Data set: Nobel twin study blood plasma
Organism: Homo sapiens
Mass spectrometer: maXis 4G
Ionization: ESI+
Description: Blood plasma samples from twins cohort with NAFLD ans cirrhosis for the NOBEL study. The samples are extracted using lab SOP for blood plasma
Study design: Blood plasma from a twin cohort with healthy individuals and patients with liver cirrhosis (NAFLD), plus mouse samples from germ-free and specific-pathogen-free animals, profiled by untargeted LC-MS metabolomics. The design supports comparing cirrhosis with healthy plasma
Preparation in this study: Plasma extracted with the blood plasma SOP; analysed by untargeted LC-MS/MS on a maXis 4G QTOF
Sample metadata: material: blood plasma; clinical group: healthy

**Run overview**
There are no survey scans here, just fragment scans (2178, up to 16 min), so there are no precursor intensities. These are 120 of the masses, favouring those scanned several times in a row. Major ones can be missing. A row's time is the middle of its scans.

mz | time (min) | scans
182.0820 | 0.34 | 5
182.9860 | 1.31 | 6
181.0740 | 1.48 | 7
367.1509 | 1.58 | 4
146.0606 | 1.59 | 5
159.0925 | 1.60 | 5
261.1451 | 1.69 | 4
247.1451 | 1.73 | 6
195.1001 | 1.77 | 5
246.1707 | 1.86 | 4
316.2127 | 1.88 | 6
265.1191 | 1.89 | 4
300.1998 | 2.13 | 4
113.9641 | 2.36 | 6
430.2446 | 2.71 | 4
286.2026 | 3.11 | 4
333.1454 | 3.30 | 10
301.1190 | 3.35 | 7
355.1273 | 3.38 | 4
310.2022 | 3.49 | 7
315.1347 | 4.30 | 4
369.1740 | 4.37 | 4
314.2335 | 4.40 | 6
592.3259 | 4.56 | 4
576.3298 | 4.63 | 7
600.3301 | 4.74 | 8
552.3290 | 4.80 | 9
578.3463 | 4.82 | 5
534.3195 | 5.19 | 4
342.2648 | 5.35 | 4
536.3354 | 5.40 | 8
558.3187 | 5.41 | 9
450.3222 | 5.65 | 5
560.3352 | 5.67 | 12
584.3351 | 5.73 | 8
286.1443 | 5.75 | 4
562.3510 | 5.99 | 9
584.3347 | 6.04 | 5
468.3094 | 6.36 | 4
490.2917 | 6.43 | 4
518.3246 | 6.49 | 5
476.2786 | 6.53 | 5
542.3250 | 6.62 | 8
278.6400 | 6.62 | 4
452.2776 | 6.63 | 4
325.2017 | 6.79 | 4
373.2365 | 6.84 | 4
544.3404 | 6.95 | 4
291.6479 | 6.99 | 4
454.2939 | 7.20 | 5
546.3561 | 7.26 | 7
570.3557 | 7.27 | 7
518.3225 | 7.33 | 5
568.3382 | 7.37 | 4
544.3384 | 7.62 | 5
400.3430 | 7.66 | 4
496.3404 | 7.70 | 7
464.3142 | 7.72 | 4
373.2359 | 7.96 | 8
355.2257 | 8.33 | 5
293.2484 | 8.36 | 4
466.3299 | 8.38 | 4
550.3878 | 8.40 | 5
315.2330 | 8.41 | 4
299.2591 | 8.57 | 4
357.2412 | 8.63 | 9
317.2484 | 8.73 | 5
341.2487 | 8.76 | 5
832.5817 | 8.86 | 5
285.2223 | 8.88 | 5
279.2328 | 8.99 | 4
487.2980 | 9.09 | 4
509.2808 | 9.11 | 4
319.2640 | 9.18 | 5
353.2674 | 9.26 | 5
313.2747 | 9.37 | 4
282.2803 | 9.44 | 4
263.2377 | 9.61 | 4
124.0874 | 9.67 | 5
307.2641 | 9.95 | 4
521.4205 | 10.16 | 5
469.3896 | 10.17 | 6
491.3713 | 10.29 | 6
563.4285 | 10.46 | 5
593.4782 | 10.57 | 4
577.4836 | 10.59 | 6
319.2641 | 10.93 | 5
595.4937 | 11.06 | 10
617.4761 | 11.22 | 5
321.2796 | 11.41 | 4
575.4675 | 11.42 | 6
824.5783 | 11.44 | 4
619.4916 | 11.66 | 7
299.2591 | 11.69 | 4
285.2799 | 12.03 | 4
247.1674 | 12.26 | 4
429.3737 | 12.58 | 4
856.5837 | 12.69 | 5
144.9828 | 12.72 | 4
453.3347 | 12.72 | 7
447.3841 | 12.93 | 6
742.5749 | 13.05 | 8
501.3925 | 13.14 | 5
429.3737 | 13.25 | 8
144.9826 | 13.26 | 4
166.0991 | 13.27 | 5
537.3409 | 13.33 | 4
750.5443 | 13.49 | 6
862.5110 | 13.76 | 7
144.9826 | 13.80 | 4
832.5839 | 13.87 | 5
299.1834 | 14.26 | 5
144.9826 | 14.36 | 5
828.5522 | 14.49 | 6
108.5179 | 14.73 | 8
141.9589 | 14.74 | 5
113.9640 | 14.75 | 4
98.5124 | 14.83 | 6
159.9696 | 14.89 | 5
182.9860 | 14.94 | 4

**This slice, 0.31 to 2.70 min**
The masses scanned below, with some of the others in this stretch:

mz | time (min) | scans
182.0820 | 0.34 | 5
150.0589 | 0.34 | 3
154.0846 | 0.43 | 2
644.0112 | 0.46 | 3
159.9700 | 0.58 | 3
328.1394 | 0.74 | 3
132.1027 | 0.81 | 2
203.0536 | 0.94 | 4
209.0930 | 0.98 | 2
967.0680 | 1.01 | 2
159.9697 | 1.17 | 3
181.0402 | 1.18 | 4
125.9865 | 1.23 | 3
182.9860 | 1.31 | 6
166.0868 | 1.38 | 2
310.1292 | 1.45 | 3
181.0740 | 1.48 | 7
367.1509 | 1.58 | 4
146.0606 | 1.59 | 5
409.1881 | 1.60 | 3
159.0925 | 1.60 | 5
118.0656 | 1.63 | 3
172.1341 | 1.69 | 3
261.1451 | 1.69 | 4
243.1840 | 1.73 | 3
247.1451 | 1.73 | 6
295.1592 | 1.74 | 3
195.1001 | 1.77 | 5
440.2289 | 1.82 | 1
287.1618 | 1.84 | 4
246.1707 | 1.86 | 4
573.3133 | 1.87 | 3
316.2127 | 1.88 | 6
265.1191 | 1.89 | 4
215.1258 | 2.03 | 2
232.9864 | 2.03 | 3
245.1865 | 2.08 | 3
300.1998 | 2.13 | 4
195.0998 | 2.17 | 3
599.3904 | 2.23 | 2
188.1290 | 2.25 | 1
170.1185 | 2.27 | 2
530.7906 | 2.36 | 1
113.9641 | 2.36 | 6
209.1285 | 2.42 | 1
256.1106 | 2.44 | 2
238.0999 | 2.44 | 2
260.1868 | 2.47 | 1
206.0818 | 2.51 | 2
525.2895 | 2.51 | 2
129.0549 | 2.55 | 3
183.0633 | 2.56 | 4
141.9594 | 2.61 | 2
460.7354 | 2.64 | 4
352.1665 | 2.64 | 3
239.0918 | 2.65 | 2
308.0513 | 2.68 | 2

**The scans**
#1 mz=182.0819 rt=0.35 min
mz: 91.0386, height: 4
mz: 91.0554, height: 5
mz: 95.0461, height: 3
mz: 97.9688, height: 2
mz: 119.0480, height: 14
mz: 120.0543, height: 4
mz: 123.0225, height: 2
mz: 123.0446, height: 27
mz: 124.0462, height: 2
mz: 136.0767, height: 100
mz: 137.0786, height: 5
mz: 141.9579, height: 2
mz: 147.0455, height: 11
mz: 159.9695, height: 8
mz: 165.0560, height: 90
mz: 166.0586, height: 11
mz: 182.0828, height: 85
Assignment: Putatively Tyrosine (C9H11NO3, [M+H]+): c1(CC(N)C(=O)O)ccc(O)cc1. Class: Carboxylic acids and derivatives.
Peaks: 91.0554 C7H7+ (C2H5NO3 lost) | 123.0446 C7H7O2+ (C2H5NO lost) | 136.0767 C8H10NO+ (CH2O2 lost) | 147.0455 C9H7O2+ (H2O + NH3 lost) | 165.0560 C9H9O3+ (NH3 lost) | 182.0828 C9H12NO3+ precursor

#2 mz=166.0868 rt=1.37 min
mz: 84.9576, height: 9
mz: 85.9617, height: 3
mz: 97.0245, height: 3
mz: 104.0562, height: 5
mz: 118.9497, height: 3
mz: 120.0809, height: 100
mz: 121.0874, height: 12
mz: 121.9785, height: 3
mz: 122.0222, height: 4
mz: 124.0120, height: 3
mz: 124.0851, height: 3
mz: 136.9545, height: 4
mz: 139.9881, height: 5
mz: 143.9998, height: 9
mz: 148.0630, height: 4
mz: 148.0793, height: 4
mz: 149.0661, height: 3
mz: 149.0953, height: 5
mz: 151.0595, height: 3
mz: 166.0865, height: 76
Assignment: Likely formula C9H11NO2 ([M+H]+, ion C9H12NO2+).
Possible structures for C9H11NO2 [M+H]+ (probability): 0.13 Atrolactamide, CC(O)(C(N)=O)c1ccccc1 | 0.04 Phenylalanine, NC(Cc1ccccc1)C(=O)O | 0.83 something else
Peaks: 120.0809 C8H10N+ (CH2O2 lost) | 166.0865 C9H12NO2+ precursor

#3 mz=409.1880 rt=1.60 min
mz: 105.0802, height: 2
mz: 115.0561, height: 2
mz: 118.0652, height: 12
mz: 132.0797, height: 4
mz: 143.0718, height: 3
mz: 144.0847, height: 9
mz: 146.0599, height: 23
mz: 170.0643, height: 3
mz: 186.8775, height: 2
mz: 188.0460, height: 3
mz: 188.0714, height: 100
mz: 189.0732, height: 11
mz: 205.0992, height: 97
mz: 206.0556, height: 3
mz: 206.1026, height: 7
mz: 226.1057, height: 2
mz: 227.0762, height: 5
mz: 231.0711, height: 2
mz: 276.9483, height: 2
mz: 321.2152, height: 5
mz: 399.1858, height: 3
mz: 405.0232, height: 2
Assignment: Composition C22H25N4O4+; not identified further. Likely class: Indoles and derivatives.
Peaks: 118.0652 C8H8N+ | 146.0599 C9H8NO+ | 188.0714 C11H10NO2+ | 205.0992 C11H13N2O2+

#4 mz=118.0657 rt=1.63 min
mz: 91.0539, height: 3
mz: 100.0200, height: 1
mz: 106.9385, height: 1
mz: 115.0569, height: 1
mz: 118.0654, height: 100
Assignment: Composition C8H8N+; not identified further.
Peaks: 91.0539 C7H7+ (HCN lost) | 118.0654 C8H8N+ precursor

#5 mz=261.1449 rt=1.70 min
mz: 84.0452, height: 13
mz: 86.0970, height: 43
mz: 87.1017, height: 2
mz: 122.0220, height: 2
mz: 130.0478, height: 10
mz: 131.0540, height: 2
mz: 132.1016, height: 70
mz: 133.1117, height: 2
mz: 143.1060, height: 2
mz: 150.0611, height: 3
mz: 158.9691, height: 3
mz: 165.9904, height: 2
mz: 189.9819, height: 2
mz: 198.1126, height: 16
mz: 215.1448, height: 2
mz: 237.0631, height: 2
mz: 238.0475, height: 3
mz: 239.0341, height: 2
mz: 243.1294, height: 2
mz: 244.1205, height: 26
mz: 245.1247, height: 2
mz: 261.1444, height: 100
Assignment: C11H20N2O5, [M+H]+: gamma-Glutamylleucine or an isomer (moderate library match). CC(C)CC(N=C(O)CCC(N)C(=O)O)C(=O)O. Compound class: Organic acids and derivatives > Carboxylic acids and derivatives.
Peaks: 84.0452 C4H6NO+ | 86.0970 C5H12N+ | 132.1016 C6H14NO2+ | 198.1126 C10H16NO3+ (CH5NO2 lost) | 244.1205 C11H18NO5+ (NH3 lost) | 261.1444 C11H21N2O5+ precursor

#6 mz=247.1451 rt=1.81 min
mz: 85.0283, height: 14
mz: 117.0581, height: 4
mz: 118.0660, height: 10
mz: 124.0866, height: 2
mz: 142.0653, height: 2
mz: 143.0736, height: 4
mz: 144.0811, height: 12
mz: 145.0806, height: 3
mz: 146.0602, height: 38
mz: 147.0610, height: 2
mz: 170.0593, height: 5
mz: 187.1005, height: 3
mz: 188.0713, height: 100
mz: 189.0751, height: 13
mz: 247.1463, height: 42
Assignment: Composition C14H19N2O2+; not identified further. Likely class: Carboxylic acids and derivatives.
Peaks: 85.0283 C4H5O2+ | 118.0660 C8H8N+ | 144.0811 C10H10N+ | 146.0602 C9H8NO+ | 170.0593 C11H8NO+ | 188.0713 C11H10NO2+ (C3H9N lost) | 247.1463 C14H19N2O2+ precursor

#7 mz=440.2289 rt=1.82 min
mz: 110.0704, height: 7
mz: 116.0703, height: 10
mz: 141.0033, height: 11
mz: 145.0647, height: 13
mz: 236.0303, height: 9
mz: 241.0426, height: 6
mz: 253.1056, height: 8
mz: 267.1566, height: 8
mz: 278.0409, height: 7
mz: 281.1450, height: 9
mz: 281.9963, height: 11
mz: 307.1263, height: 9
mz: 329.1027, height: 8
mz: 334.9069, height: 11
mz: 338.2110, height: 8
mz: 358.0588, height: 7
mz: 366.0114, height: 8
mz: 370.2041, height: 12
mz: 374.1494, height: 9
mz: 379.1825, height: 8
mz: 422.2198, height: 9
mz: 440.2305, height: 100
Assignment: Composition C22H34NO8+; not identified further. A better scan would help confirm this.

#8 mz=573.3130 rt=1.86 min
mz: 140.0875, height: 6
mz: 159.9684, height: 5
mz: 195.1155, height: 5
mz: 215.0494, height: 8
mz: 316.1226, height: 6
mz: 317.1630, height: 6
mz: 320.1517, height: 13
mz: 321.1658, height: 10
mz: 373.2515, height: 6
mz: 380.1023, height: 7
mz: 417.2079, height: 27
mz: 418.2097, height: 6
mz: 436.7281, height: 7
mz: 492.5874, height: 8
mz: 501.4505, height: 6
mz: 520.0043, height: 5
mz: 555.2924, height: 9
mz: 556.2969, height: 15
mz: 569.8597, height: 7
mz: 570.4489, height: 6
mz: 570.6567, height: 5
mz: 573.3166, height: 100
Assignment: Ion formula probably C27H41N8O6+. A better scan would help confirm this.

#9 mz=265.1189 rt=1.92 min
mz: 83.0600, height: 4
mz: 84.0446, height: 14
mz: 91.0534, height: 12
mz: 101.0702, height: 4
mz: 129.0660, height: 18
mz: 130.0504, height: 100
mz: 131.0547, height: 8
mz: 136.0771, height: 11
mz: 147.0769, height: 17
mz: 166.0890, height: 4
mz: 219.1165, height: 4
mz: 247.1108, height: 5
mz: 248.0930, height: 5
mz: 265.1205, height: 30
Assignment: [M+H]+, C13H16N2O4, NC(=O)CCC(NC(=O)Cc1ccccc1)C(=O)O, Phenylacetylglutamine [level 2]. Class: Organic acids and derivatives > Carboxylic acids and derivatives.
Peaks: 83.0600 C4H7N2+ | 84.0446 C4H6NO+ | 91.0534 C7H7+ benzyl/tropylium | 101.0702 C4H9N2O+ | 129.0660 C5H9N2O2+ | 130.0504 C5H8NO3+ (*C(CCC(N)=O)C(=O)O) | 136.0771 C8H10NO+ (*NC(=O)Cc1ccccc1) | 147.0769 C5H11N2O3+ (*NC(CCC(N)=O)C(=O)O) | 248.0930 C13H14NO4+ (NH3 lost) | 265.1205 C13H17N2O4+ precursor

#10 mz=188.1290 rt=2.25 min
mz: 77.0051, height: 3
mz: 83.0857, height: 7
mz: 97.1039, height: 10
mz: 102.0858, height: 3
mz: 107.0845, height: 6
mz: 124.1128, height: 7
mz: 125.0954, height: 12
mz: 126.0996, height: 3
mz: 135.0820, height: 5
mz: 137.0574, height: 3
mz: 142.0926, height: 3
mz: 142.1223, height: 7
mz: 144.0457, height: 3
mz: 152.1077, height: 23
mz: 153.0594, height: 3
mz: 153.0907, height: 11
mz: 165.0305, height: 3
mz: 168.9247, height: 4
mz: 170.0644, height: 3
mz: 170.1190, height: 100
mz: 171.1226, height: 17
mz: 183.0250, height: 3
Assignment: Likely formula C9H17NO3 ([M+H]+, ion C9H18NO3+). Likely class: Fatty Acyls.
Possible structures for C9H17NO3 [M+H]+ (probability): 0.24 9-amino-9-oxononanoic acid, NC(=O)CCCCCCCC(=O)O | 0.05 3-(2-amino-2-oxoethyl)-5-methylhexanoic acid, CC(C)CC(CC(N)=O)CC(=O)O | 0.71 something else
Peaks: 83.0857 C6H11+ | 124.1128 C8H14N+ (CH2O2 + H2O lost) | 125.0954 C8H13O+ (CH5NO2 lost) | 135.0820 C9H11O+ (2 H2O + NH3 lost) | 142.1223 C8H16NO+ (CH2O2 lost) | 152.1077 C9H14NO+ (2 H2O lost) | 153.0907 C9H13O2+ (H2O + NH3 lost) | 170.1190 C9H16NO2+ (H2O lost)

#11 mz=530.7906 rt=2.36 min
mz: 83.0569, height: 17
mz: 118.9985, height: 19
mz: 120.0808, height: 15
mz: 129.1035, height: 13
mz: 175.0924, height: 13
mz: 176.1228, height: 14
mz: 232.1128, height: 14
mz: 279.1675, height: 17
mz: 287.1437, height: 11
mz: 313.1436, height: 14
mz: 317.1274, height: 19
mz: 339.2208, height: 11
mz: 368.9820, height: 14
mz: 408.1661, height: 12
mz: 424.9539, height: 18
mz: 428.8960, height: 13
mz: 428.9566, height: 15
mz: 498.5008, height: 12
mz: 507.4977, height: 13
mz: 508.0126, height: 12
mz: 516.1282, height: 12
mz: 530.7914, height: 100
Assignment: Low-mass fragments fit 129.1035 C6H13N2O+, 120.0808 C8H10N+. Often a marker: 120.0808 (phenylalanine immonium); isomers are possible. No confident formula. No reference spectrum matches.

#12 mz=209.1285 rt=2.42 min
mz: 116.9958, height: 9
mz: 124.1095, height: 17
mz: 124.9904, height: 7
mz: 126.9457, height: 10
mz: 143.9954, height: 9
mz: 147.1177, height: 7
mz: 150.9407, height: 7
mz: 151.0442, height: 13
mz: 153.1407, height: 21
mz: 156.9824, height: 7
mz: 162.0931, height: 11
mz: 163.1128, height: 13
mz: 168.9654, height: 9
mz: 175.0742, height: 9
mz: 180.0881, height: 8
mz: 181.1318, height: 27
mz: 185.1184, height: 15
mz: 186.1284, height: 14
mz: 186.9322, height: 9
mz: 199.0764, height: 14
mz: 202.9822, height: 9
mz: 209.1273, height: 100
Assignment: Ion formula probably C11H17N2O2+. This spectrum alone may not be enough to confirm it.

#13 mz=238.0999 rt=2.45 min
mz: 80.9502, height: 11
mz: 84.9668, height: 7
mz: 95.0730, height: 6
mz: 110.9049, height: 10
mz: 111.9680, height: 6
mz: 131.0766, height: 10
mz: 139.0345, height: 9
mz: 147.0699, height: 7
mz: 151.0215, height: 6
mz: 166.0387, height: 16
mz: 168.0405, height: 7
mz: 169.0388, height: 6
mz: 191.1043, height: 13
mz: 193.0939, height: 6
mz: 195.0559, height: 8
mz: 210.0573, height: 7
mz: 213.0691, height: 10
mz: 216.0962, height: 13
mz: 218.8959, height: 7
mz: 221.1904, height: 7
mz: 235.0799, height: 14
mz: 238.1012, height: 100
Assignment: Composition C13H17ClNO+; not identified further. A better scan would help confirm this.

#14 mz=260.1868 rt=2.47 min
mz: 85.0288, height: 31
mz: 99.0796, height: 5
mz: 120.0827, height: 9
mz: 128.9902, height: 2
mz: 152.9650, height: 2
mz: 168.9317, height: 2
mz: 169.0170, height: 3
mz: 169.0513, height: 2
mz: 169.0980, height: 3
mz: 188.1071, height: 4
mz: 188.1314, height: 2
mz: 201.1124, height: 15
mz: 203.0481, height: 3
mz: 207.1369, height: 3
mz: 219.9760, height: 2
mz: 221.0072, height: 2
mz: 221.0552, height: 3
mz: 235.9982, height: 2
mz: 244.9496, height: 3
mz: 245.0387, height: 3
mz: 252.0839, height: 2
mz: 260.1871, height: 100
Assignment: Composition C13H26NO4+; not identified further. Likely class: Fatty Acyls.
Peaks: 85.0288 C4H5O2+ | 99.0796 C6H11O+ | 201.1124 C10H17O4+ (C3H9N lost) | 260.1871 C13H26NO4+ precursor

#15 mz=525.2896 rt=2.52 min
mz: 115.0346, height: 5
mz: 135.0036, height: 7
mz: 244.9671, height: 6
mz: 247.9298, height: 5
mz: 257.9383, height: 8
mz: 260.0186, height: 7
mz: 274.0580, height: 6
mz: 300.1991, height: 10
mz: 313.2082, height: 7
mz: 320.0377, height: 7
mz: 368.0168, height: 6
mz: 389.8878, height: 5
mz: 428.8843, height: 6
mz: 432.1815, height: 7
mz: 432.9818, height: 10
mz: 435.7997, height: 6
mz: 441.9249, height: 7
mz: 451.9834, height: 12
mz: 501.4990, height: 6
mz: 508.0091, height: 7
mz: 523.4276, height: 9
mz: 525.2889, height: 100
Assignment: Ion formula probably C22H46NaO12+. This ion alone may not settle the call.

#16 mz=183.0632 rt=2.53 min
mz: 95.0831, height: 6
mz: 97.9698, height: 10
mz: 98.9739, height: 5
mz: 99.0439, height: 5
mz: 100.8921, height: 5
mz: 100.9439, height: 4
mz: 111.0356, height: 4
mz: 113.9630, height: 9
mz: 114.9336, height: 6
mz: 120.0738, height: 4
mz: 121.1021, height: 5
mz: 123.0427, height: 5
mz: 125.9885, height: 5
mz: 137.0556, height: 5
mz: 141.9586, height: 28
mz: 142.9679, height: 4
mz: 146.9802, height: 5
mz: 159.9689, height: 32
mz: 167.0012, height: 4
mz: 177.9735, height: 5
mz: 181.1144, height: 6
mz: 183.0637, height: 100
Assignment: Reads as inorganic or metal-containing ion. A better scan would help confirm this.

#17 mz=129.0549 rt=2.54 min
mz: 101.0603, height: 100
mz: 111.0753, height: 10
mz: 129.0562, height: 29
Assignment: Likely formula C6H8O3 ([M+H]+, ion C6H9O3+).
Possible structures for C6H8O3 [M+H]+ (probability): 0.08 Furaneol, CC1=C(O)C(=O)C(C)O1 | 0.04 5-hydroxy-3,4-dimethyl-3H-furan-2-one, CC1=C(O)OC(=O)C1C | 0.04 3-ethenyl-1,4-dioxan-2-one, C=CC1OCCOC1=O | 0.84 something else
Peaks: 101.0603 C5H9O2+ (CO lost) | 129.0562 C6H9O3+ precursor

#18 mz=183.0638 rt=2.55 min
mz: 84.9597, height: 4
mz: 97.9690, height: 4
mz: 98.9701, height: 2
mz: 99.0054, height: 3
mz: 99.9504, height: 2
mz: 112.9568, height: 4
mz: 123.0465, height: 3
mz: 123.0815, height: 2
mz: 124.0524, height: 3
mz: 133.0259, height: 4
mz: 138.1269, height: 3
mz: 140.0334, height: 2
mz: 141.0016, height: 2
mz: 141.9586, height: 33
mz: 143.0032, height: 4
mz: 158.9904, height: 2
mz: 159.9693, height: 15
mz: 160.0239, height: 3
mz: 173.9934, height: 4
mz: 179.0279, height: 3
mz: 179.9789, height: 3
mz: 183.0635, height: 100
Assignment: Reads as inorganic or metal-containing ion. A better scan would help confirm this.

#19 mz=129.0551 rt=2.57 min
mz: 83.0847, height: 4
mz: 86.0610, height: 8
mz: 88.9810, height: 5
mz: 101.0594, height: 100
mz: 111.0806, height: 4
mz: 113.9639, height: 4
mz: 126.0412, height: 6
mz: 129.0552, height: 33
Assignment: Composition C6H9O3+; not identified further. A better scan would help confirm this.
Possible structures for C6H10O4 [M+H-H2O]+ (probability): 0.28 Monomethyl glutaric acid, COC(=O)CCCC(=O)O | 0.08 adipic acid, O=C(O)CCCCC(=O)O | 0.03 2-Methylglutaric acid, CC(CCC(=O)O)C(=O)O | 0.61 something else
Peaks: 101.0594 C5H9O2+ (CO lost) | 129.0552 C6H9O3+ precursor

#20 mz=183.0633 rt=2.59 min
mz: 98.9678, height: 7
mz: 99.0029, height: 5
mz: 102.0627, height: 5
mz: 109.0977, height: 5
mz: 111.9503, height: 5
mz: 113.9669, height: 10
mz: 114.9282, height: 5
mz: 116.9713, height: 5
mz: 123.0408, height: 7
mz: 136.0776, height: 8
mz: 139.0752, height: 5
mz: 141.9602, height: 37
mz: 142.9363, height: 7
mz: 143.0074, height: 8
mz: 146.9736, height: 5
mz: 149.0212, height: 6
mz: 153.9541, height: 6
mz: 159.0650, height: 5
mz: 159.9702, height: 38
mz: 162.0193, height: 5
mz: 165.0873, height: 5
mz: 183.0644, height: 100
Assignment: Reads as inorganic or metal-containing ion. A better scan would help confirm this.

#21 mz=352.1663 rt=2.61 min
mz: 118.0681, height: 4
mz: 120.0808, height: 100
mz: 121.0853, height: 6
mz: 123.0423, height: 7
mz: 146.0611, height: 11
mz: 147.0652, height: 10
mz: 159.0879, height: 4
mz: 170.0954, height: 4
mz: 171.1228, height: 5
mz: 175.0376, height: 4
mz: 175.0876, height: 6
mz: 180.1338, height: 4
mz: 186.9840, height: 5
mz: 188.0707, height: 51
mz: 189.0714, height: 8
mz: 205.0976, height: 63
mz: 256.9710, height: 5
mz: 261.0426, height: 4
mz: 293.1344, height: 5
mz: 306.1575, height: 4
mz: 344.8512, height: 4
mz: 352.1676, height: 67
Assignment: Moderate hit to H-phe-trp-oh, C(c1c[nH]c2ccccc12)C(NC(=O)C(N)Cc1ccccc1)C(=O)O; C20H21N3O3 as [M+H]+. The formula is firmer than the structure. Belongs to Organic acids and derivatives / Carboxylic acids and derivatives.
Peaks: 120.0808 C8H10N+ | 146.0611 C9H8NO+ | 175.0876 C10H11N2O+ | 188.0707 C11H10NO2+ | 205.0976 C11H13N2O2+ | 352.1676 C20H22N3O3+ precursor

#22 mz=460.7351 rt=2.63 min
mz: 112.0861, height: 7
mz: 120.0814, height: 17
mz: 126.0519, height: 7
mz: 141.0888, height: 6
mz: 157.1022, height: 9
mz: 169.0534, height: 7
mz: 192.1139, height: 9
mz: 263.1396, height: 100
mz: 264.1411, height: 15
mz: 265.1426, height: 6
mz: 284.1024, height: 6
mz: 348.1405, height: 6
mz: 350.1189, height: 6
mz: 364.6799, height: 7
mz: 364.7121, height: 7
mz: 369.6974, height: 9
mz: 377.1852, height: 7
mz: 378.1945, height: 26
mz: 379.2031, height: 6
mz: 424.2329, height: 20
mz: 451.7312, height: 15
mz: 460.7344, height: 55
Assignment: Low-mass fragments fit 157.1022 C12H13+, 120.0814 C8H10N+. Often a marker: 120.0814 (phenylalanine immonium); isomers are possible. No confident formula. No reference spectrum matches.

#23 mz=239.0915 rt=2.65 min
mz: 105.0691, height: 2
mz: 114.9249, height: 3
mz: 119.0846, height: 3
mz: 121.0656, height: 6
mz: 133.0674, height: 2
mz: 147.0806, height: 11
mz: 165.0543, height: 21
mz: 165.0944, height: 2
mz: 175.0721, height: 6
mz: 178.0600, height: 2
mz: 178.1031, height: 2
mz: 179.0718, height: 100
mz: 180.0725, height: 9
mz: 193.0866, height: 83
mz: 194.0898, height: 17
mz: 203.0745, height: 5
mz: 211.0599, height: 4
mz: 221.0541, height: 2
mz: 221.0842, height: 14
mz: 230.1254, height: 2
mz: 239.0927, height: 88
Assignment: Likely formula C12H14O5 ([M+H]+, ion C12H15O5+).
Possible structures for C12H14O5 [M+H]+ (probability): 0.22 3-carboxy-4-methyl-5-propylene-2-furanpropanoic acid, CC=Cc1oc(CCC(=O)O)c(C(=O)O)c1C | 0.05 3,4-dimethyl-5-carboxyethyl-2-furanacrylic acid, Cc1c(C=CC(=O)O)oc(CCC(=O)O)c1C | 0.73 something else
Peaks: 121.0656 C8H9O+ | 147.0806 C10H11O+ (C2H4O4 lost) | 165.0543 C9H9O3+ (C3H6O2 lost) | 179.0718 C10H11O3+ (C2H4O2 lost) | 193.0866 C11H13O3+ (CH2O2 lost) | 239.0927 C12H15O5+ precursor

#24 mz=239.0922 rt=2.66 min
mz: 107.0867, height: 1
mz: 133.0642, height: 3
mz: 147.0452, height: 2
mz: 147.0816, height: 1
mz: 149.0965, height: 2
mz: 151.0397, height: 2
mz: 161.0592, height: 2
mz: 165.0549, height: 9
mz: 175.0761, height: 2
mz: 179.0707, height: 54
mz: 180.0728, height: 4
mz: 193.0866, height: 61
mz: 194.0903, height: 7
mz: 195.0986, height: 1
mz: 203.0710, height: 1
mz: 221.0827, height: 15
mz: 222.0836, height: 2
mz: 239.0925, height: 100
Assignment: Likely formula C12H14O5 ([M+H]+, ion C12H15O5+).
Possible structures for C12H14O5 [M+H]+ (probability): 0.22 3-carboxy-4-methyl-5-propylene-2-furanpropanoic acid, CC=Cc1oc(CCC(=O)O)c(C(=O)O)c1C | 0.05 3,4-dimethyl-5-carboxyethyl-2-furanacrylic acid, Cc1c(C=CC(=O)O)oc(CCC(=O)O)c1C | 0.73 something else
Peaks: 133.0642 C9H9O+ | 165.0549 C9H9O3+ (C3H6O2 lost) | 179.0707 C10H11O3+ (C2H4O2 lost) | 193.0866 C11H13O3+ (CH2O2 lost) | 221.0827 C12H13O4+ (H2O lost) | 239.0925 C12H15O5+ precursor

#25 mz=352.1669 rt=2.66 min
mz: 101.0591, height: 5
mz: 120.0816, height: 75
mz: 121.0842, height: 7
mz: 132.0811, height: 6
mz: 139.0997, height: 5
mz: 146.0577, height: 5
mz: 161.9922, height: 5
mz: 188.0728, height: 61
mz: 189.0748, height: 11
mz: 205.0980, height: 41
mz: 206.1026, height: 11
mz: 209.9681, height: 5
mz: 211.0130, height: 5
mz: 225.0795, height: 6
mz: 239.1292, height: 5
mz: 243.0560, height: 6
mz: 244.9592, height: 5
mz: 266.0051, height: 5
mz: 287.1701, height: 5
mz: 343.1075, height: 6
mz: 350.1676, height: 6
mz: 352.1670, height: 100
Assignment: Likely H-phe-trp-oh, NC(Cc1ccccc1)C(=O)NC(Cc1c[nH]c2ccccc12)C(=O)O or a close isomer (C20H21N3O3, [M+H]+). Likely class: Carboxylic acids and derivatives.
Possible structures for C20H21N3O3 [M+H]+ (probability): 0.43 H-phe-trp-oh, NC(Cc1ccccc1)C(=O)NC(Cc1c[nH]c2ccccc12)C(=O)O | 0.57 something else
Peaks: 101.0591 C5H9O2+ | 120.0816 C8H10N+ | 132.0811 C9H10N+ | 205.0980 C11H13N2O2+ | 352.1670 C20H22N3O3+ precursor

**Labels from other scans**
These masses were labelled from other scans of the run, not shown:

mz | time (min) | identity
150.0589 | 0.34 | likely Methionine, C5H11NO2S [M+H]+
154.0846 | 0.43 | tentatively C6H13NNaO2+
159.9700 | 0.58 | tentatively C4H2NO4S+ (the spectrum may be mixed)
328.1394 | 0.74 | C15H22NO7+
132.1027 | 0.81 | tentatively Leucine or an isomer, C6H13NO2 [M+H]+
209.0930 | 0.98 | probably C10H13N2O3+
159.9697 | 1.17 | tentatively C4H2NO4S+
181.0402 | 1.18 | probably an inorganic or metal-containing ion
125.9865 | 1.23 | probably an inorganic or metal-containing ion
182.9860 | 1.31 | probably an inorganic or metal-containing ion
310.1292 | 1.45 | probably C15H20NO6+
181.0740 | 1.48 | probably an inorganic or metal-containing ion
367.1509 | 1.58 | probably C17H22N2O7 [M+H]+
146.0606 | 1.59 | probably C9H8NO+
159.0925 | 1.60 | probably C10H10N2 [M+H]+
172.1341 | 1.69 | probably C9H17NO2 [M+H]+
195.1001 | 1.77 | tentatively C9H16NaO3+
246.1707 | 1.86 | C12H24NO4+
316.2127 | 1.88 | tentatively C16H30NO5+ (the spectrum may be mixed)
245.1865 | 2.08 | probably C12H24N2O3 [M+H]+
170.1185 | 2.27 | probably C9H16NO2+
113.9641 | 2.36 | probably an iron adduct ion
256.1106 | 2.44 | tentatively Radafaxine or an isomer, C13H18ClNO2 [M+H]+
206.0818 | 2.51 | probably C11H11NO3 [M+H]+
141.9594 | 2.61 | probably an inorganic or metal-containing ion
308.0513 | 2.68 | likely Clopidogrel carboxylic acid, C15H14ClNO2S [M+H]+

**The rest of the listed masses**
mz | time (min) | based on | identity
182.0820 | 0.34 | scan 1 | putatively Tyrosine, C9H11NO3 [M+H]+
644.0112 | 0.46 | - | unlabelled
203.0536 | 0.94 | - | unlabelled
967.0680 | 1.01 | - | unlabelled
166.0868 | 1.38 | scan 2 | probably C9H11NO2 [M+H]+
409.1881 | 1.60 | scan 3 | C22H25N4O4+
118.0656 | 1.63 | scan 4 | C8H8N+
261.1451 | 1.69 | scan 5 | tentatively gamma-Glutamylleucine or an isomer, C11H20N2O5 [M+H]+
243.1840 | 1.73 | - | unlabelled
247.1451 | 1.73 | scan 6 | C14H19N2O2+
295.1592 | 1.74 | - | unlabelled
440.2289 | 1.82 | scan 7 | probably C22H34NO8+
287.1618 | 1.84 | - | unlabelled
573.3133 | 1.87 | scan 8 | tentatively C27H41N8O6+
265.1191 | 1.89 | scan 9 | putatively Phenylacetylglutamine, C13H16N2O4 [M+H]+
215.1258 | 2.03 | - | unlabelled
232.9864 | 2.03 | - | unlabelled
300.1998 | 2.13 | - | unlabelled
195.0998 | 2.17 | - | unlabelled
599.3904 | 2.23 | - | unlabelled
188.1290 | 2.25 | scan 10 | probably C9H17NO3 [M+H]+
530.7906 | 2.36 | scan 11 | unlabelled
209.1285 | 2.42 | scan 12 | tentatively C11H17N2O2+
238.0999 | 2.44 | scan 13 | probably C13H17ClNO+
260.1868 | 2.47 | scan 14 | C13H26NO4+
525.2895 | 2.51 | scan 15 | tentatively C22H46NaO12+
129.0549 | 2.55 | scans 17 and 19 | probably C6H8O3 [M+H]+
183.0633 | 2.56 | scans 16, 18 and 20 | probably an inorganic or metal-containing ion
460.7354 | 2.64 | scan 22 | unlabelled
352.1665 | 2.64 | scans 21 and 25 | likely H-phe-trp-oh or an isomer, C20H21N3O3 [M+H]+
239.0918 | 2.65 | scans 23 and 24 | probably C12H14O5 [M+H]+